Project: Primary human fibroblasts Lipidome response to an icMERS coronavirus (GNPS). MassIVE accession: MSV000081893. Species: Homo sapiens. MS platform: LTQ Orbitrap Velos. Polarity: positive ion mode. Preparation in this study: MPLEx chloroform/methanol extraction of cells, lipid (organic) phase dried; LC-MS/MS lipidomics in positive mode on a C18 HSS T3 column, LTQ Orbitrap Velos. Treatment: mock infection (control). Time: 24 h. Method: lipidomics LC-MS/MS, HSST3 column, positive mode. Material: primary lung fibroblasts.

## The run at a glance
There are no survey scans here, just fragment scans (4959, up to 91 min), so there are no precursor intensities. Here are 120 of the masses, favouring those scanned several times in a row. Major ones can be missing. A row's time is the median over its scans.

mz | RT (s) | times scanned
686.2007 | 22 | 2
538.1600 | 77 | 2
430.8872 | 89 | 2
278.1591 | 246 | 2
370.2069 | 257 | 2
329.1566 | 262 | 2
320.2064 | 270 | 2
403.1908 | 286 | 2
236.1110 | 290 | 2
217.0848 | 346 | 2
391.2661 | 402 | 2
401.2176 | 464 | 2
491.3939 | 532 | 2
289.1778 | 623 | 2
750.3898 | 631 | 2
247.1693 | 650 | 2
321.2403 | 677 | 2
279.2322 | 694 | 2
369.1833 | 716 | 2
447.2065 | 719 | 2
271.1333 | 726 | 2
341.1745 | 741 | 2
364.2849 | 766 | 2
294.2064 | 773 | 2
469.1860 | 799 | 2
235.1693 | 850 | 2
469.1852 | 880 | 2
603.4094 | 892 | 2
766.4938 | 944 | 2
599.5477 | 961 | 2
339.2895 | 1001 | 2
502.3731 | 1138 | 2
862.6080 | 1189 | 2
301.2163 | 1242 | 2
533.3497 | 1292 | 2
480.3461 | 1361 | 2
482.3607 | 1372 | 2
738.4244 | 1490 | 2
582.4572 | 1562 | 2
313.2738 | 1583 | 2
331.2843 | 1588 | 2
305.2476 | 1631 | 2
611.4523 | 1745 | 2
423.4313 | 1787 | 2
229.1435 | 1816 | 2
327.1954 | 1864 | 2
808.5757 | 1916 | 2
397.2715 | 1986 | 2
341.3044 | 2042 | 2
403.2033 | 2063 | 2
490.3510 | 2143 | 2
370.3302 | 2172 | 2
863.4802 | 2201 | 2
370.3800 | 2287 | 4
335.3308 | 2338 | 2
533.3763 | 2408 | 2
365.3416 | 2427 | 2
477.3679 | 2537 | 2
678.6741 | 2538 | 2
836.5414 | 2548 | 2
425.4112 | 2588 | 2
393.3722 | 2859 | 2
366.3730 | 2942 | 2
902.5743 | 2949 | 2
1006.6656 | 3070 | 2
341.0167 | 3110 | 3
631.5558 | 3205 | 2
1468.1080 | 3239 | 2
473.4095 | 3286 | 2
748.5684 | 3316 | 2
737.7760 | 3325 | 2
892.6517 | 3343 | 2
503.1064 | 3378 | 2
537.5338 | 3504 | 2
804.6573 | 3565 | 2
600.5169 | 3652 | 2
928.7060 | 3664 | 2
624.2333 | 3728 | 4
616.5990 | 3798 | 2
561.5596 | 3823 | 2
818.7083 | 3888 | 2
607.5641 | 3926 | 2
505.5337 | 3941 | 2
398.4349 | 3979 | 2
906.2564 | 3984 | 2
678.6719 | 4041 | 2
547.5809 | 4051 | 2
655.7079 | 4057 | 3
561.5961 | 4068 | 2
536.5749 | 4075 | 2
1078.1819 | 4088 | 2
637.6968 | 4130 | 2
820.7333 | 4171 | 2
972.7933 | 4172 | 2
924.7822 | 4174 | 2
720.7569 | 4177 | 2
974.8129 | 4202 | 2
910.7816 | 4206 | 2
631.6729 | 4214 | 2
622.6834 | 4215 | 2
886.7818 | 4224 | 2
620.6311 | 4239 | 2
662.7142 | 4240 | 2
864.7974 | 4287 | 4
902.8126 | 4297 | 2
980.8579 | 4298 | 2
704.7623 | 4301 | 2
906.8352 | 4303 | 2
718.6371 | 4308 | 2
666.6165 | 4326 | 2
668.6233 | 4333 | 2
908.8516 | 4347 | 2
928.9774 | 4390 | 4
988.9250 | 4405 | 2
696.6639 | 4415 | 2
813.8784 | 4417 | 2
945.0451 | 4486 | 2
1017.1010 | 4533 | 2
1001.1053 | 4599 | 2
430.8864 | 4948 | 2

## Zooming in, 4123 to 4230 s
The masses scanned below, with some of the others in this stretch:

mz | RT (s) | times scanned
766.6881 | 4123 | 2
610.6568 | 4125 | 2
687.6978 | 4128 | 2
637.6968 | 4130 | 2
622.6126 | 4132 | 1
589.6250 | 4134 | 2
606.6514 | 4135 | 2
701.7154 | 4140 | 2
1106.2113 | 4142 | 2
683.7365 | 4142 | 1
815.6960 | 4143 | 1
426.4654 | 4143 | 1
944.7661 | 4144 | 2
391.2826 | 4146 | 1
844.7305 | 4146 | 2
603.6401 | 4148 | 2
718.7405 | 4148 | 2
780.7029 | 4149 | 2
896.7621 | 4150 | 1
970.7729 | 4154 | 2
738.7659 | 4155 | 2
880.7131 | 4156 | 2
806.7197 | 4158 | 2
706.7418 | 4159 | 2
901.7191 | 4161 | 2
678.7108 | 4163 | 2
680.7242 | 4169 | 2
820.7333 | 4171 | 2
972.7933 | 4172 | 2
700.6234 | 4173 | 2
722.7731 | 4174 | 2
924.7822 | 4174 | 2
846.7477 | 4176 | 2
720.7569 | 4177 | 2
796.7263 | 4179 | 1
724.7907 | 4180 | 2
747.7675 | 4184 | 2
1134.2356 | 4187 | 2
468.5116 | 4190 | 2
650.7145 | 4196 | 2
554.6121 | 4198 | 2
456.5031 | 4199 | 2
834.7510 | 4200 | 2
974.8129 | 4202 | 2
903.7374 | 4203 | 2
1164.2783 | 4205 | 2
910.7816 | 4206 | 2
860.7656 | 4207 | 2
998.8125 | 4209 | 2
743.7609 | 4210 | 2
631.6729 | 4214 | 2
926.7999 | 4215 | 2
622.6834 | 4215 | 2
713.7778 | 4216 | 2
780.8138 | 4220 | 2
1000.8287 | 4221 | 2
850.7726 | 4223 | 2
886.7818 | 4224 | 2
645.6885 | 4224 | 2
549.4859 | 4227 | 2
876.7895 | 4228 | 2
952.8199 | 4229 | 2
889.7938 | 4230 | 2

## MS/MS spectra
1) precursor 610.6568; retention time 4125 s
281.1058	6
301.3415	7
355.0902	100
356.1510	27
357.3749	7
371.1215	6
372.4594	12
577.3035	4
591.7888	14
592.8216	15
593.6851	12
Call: Reads as siloxane background ion. A better scan would help confirm this. Confidence 0.93.

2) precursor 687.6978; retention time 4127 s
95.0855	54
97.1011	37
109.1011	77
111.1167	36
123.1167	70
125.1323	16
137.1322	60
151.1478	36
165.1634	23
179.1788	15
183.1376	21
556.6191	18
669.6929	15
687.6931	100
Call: By mass alone: 125.1323 C9H17+, 111.1167 C8H15+, 97.1011 C7H13+. Formula candidates: C47H91O2+ 0.47.

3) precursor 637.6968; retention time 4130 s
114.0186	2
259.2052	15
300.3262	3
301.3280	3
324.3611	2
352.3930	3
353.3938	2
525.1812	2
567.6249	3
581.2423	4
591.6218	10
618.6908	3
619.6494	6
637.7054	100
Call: By mass alone: 114.0186 C4H4NO3+.

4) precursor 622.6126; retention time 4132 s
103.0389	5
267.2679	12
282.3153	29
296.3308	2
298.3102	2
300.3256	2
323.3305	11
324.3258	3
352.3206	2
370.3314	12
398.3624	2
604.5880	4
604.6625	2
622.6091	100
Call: By mass alone: 103.0389 C4H7O3+. Formula candidates: C40H80NO3+ 0.34.

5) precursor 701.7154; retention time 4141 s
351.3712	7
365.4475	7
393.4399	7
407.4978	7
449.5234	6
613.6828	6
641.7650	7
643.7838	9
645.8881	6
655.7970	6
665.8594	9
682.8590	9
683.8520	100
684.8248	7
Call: Ion formula probably C48H93O2+. Another ion of the same compound would help confirm this.

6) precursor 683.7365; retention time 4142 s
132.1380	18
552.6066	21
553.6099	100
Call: Reads as inorganic or metal-containing ion. A better scan would help confirm this. Confidence 0.74.

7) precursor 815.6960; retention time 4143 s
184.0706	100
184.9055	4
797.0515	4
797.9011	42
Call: sphingomyelin; SM 42:1;O2; C47H95N2O6P; [M+H]+.

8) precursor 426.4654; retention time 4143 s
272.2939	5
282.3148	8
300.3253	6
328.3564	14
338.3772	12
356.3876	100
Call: Composition C28H60NO+; not identified further. Confidence 0.97.
Annotated peaks: 272.2939 C17H38NO+ | 282.3148 C19H40N+ | 300.3253 C19H42NO+ | 328.3564 C21H46NO+ loss of C7H14 | 338.3772 C23H48N+ loss of C5H12O | 356.3876 C23H50NO+ loss of C5H10

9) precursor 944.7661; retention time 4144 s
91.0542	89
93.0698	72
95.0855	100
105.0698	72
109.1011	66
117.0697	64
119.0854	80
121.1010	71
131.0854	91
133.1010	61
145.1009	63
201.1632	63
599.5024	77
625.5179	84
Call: Lipid: TG 58:10 (C61H98O6, [M+NH4]+). Only the total of carbons and double bonds is known.
Annotated peaks: 91.0542 C7H7+ | 93.0698 C7H9+ | 95.0855 C7H11+ | 105.0698 C8H9+ | 109.1011 C8H13+ | 117.0697 C9H9+ | 119.0854 C9H11+ | 121.1010 C9H13+ | 131.0854 C10H11+ | 133.1010 C10H13+ | 145.1009 C11H13+ | 201.1632 C15H21+ | 599.5024 C39H67O4+ | 625.5179 C41H69O4+

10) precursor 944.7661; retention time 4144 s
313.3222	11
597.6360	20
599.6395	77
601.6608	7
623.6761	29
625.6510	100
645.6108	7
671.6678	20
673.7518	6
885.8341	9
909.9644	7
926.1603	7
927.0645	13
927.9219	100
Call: Ion formula probably C61H102NO6+. Confidence 0.64.
Annotated peaks: 597.6360 C43H81+ | 601.6608 C43H85+ | 625.6510 C41H85O3+ | 645.6108 C43H81O3+ | 671.6678 C46H87O2+

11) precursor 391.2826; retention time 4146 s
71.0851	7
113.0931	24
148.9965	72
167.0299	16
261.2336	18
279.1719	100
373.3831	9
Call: Ion formula probably C24H39O4+. A better scan would help confirm this. Some main peaks are unassigned, so the spectrum may be mixed.

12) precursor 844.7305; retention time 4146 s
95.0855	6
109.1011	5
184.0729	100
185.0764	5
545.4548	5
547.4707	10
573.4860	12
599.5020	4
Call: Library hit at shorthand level: TG 50:4 | C53H94O6 | [M+NH4]+. Only the total of carbons and double bonds is known.
Annotated peaks: 95.0855 C7H11+ | 109.1011 C8H13+ | 545.4548 C35H61O4+ | 547.4707 C35H63O4+ | 573.4860 C37H65O4+ | 599.5020 C39H67O4+

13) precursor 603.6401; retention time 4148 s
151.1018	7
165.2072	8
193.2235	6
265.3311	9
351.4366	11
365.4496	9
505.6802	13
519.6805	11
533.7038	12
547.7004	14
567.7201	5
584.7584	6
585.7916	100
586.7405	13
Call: Ion formula probably C42H83O+. A better scan would help confirm this.

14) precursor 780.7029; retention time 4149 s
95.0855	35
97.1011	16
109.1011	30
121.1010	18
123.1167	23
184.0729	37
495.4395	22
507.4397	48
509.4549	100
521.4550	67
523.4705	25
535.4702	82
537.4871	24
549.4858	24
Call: [M+NH4]+ of TG 45:1, C48H90O6 (rule-based lipid annotation). Only the total of carbons and double bonds is known.
Annotated peaks: 95.0855 C7H11+ | 97.1011 C7H13+ | 109.1011 C8H13+ | 121.1010 C9H13+ | 123.1167 C9H15+ | 495.4395 C31H59O4+ | 507.4397 C32H59O4+ | 509.4549 C32H61O4+ | 521.4550 C33H61O4+ | 523.4705 C33H63O4+ | 535.4702 C34H63O4+ | 537.4871 C34H65O4+ | 549.4858 C35H65O4+

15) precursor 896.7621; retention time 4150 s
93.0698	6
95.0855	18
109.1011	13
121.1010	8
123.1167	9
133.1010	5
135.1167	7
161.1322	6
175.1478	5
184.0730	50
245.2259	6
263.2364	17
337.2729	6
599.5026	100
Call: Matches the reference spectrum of TG 54:6: C57H98O6, ion [M+NH4]+. Compound class: triacylglycerol.
Annotated peaks: 93.0698 C7H9+ | 95.0855 C7H11+ | 109.1011 C8H13+ | 121.1010 C9H13+ | 123.1167 C9H15+ | 133.1010 C10H13+ | 135.1167 C10H15+ | 161.1322 C12H17+ | 175.1478 C13H19+ | 245.2259 C18H29+ | 263.2364 C18H31O+ | 337.2729 C21H37O3+ | 599.5026 C39H67O4+

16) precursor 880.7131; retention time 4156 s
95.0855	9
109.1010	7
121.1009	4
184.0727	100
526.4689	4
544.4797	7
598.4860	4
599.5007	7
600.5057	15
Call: Level 3: PC O-44:4 | C52H98NO7P | [M+H]+. Only the total of carbons and double bonds is known.
Annotated peaks: 95.0855 C7H11+ | 109.1010 C8H13+ | 121.1009 C9H13+ | 184.0727 C5H15NO4P+ | 544.4797 C32H67NO3P+ | 598.4860 C31H69NO7P+ | 599.5007 C39H67O4+ | 600.5057 C35H71NO4P+

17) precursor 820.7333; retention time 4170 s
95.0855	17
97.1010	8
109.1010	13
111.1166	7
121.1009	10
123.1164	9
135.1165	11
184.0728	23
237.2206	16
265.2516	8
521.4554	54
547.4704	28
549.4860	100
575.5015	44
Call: Lipid: TG 48:2 (C51H94O6, [M+NH4]+).
Annotated peaks: 95.0855 C7H11+ | 97.1010 C7H13+ | 109.1010 C8H13+ | 111.1166 C8H15+ | 121.1009 C9H13+ | 123.1164 C9H15+ | 135.1165 C10H15+ | 237.2206 C16H29O+ | 265.2516 C18H33O+ | 521.4554 C33H61O4+ | 547.4704 C35H63O4+ | 549.4860 C35H65O4+ | 575.5015 C37H67O4+

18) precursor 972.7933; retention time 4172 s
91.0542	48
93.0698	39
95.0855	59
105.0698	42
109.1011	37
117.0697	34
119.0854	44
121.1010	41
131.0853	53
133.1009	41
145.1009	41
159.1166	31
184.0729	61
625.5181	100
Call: Lipid TG 60:10 (C63H102O6, [M+NH4]+), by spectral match. Sum composition; the individual chains are not resolved. Class: triacylglycerol.
Annotated peaks: 91.0542 C7H7+ | 93.0698 C7H9+ | 95.0855 C7H11+ | 105.0698 C8H9+ | 109.1011 C8H13+ | 117.0697 C9H9+ | 119.0854 C9H11+ | 121.1010 C9H13+ | 131.0853 C10H11+ | 133.1009 C10H13+ | 145.1009 C11H13+ | 159.1166 C12H15+ | 625.5181 C41H69O4+

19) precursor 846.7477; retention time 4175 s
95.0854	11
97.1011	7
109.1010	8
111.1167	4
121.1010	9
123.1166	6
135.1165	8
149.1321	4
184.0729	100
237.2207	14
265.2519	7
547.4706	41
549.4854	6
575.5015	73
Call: Lipid: TG 50:3 (C53H96O6, [M+NH4]+). Only the total of carbons and double bonds is known.
Annotated peaks: 95.0854 C7H11+ | 97.1011 C7H13+ | 109.1010 C8H13+ | 111.1167 C8H15+ | 121.1010 C9H13+ | 123.1166 C9H15+ | 135.1165 C10H15+ | 149.1321 C11H17+ | 237.2207 C16H29O+ | 265.2519 C18H33O+ | 547.4706 C35H63O4+ | 549.4854 C35H65O4+ | 575.5015 C37H67O4+

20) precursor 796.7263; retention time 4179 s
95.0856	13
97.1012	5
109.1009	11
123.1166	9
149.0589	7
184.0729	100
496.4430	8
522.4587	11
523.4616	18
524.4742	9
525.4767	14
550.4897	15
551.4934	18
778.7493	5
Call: By mass alone: 97.1012 C7H13+, 95.0856 C7H11+.

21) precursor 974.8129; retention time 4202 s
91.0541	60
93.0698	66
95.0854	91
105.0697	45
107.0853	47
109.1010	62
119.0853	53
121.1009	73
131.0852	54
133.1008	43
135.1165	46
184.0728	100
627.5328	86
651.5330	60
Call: [M+NH4]+ of TG 60:9, C63H104O6 (rule-based lipid annotation). Sum composition; the individual chains are not resolved.
Annotated peaks: 91.0541 C7H7+ | 93.0698 C7H9+ | 95.0854 C7H11+ | 105.0697 C8H9+ | 107.0853 C8H11+ | 109.1010 C8H13+ | 119.0853 C9H11+ | 121.1009 C9H13+ | 131.0852 C10H11+ | 133.1008 C10H13+ | 135.1165 C10H15+ | 627.5328 C41H71O4+ | 651.5330 C43H71O4+

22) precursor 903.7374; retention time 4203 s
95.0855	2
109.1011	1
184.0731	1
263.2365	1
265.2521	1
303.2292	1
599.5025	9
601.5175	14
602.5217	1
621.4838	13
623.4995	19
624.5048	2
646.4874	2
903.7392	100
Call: C57H100NaO6+; most likely C57H100O6 as [M+Na]+. No structure assigned. Confidence 0.98. Likely class: Glycerolipids.
Annotated peaks: 95.0855 C7H11+ | 109.1011 C8H13+ | 903.7392 C57H100NaO6+ precursor

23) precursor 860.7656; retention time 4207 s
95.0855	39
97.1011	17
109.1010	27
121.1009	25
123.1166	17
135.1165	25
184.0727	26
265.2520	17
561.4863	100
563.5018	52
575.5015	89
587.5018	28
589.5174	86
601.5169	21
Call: Level 3: TG 51:3 | C54H98O6 | [M+NH4]+.
Annotated peaks: 95.0855 C7H11+ | 97.1011 C7H13+ | 109.1010 C8H13+ | 121.1009 C9H13+ | 123.1166 C9H15+ | 135.1165 C10H15+ | 265.2520 C18H33O+ | 561.4863 C36H65O4+ | 563.5018 C36H67O4+ | 575.5015 C37H67O4+ | 587.5018 C38H67O4+ | 589.5174 C38H69O4+ | 601.5169 C39H69O4+

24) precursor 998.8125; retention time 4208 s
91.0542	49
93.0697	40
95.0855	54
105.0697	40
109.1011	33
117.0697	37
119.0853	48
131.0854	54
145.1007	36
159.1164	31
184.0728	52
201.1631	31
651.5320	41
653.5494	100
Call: Level 3: TG 62:11 | C65H104O6 | [M+NH4]+.
Annotated peaks: 91.0542 C7H7+ | 93.0697 C7H9+ | 95.0855 C7H11+ | 105.0697 C8H9+ | 109.1011 C8H13+ | 117.0697 C9H9+ | 119.0853 C9H11+ | 131.0854 C10H11+ | 145.1007 C11H13+ | 159.1164 C12H15+ | 201.1631 C15H21+ | 651.5320 C43H71O4+ | 653.5494 C43H73O4+

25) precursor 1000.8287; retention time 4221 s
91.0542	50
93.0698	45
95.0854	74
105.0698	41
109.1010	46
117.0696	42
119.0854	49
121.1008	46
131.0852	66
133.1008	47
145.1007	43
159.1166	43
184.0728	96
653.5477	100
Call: Lipid: TG 62:10 (C65H106O6, [M+NH4]+).
Annotated peaks: 91.0542 C7H7+ | 93.0698 C7H9+ | 95.0854 C7H11+ | 105.0698 C8H9+ | 109.1010 C8H13+ | 117.0696 C9H9+ | 119.0854 C9H11+ | 121.1008 C9H13+ | 131.0852 C10H11+ | 133.1008 C10H13+ | 145.1007 C11H13+ | 159.1166 C12H15+ | 653.5477 C43H73O4+

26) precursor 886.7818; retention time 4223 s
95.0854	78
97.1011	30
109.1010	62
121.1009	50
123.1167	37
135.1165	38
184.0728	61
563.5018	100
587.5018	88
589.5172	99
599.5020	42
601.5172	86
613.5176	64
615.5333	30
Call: [M+NH4]+ of TG 53:4, C56H100O6 (rule-based lipid annotation). Sum composition; the individual chains are not resolved.
Annotated peaks: 95.0854 C7H11+ | 97.1011 C7H13+ | 109.1010 C8H13+ | 121.1009 C9H13+ | 123.1167 C9H15+ | 135.1165 C10H15+ | 563.5018 C36H67O4+ | 587.5018 C38H67O4+ | 589.5172 C38H69O4+ | 599.5020 C39H67O4+ | 601.5172 C39H69O4+ | 613.5176 C40H69O4+ | 615.5333 C40H71O4+

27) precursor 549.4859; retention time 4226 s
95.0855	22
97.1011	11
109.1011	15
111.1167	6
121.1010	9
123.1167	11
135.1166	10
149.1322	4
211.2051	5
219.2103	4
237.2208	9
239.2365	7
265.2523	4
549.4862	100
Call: Composition C35H65O4+; not identified further. Confidence 0.99. Likely class: Glycerolipids.
Annotated peaks: 95.0855 C7H11+ | 97.1011 C7H13+ | 109.1011 C8H13+ | 111.1167 C8H15+ | 121.1010 C9H13+ | 123.1167 C9H15+ | 135.1166 C10H15+ | 149.1322 C11H17+ | 211.2051 C14H27O+ | 219.2103 C16H27+ | 237.2208 C16H29O+ | 239.2365 C16H31O+ | 265.2523 C18H33O+ | 549.4862 C35H65O4+ precursor

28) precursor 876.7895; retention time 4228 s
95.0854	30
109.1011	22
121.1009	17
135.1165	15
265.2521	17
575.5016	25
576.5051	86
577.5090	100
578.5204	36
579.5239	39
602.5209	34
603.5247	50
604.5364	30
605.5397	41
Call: Composition C55H106NO6+; not identified further. Confidence 1.00.
Annotated peaks: 95.0854 C7H11+ | 109.1011 C8H13+ | 121.1009 C9H13+ | 135.1165 C10H15+ | 265.2521 C18H33O+ | 575.5016 C37H67O4+

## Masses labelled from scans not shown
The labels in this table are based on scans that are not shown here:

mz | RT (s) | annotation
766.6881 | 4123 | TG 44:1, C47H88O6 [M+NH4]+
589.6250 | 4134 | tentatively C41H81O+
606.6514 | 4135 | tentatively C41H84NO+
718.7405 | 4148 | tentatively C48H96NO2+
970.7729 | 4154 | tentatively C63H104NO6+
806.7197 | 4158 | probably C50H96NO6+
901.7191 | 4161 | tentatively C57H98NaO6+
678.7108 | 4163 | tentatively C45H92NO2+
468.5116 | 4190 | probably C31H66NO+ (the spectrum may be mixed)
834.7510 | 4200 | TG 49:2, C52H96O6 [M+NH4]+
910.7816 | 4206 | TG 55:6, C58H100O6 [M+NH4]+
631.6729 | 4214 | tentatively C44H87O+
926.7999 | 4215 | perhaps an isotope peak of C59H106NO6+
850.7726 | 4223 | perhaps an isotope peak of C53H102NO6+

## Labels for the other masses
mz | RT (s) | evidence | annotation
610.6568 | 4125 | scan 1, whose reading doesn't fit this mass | not assigned
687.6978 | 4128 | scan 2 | not assigned
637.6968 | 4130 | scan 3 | not assigned
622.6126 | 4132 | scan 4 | not assigned
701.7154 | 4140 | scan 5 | tentatively C48H93O2+
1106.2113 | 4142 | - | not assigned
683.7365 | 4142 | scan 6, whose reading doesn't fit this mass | not assigned
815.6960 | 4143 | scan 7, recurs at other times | SM 42:1;O2, C47H95N2O6P [M+H]+ (perhaps background, or a peak's tail)
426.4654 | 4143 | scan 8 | C28H60NO+
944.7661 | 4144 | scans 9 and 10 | TG 58:10, C61H98O6 [M+NH4]+
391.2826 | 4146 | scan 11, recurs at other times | tentatively C24H39O4+ (the spectrum may be mixed) (perhaps background, or a peak's tail)
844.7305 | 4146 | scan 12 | putatively TG 50:4, C53H94O6 [M+NH4]+
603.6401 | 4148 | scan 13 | tentatively C42H83O+
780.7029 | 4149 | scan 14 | TG 45:1, C48H90O6 [M+NH4]+
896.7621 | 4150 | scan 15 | putatively TG 54:6, C57H98O6 [M+NH4]+
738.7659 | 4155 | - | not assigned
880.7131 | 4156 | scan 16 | PC O-44:4, C52H98NO7P [M+H]+
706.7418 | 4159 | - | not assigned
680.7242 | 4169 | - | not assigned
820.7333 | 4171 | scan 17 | TG 48:2, C51H94O6 [M+NH4]+
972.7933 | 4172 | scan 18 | putatively TG 60:10, C63H102O6 [M+NH4]+
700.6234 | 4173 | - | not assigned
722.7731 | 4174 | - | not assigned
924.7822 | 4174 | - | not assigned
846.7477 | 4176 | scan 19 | TG 50:3, C53H96O6 [M+NH4]+
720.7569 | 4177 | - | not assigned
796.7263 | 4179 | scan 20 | not assigned
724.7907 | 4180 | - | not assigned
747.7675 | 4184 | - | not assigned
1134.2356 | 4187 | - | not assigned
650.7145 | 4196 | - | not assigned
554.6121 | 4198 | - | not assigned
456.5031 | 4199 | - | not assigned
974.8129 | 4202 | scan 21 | TG 60:9, C63H104O6 [M+NH4]+
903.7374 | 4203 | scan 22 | probably C57H100O6 [M+Na]+
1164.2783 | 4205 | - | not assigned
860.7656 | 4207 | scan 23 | TG 51:3, C54H98O6 [M+NH4]+
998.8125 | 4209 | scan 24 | TG 62:11, C65H104O6 [M+NH4]+
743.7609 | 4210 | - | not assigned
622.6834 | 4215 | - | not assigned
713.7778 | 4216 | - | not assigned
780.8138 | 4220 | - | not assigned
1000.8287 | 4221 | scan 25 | TG 62:10, C65H106O6 [M+NH4]+
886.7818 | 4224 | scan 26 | TG 53:4, C56H100O6 [M+NH4]+
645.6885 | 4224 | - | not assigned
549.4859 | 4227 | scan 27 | C35H65O4+
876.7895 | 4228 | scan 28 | C55H106NO6+
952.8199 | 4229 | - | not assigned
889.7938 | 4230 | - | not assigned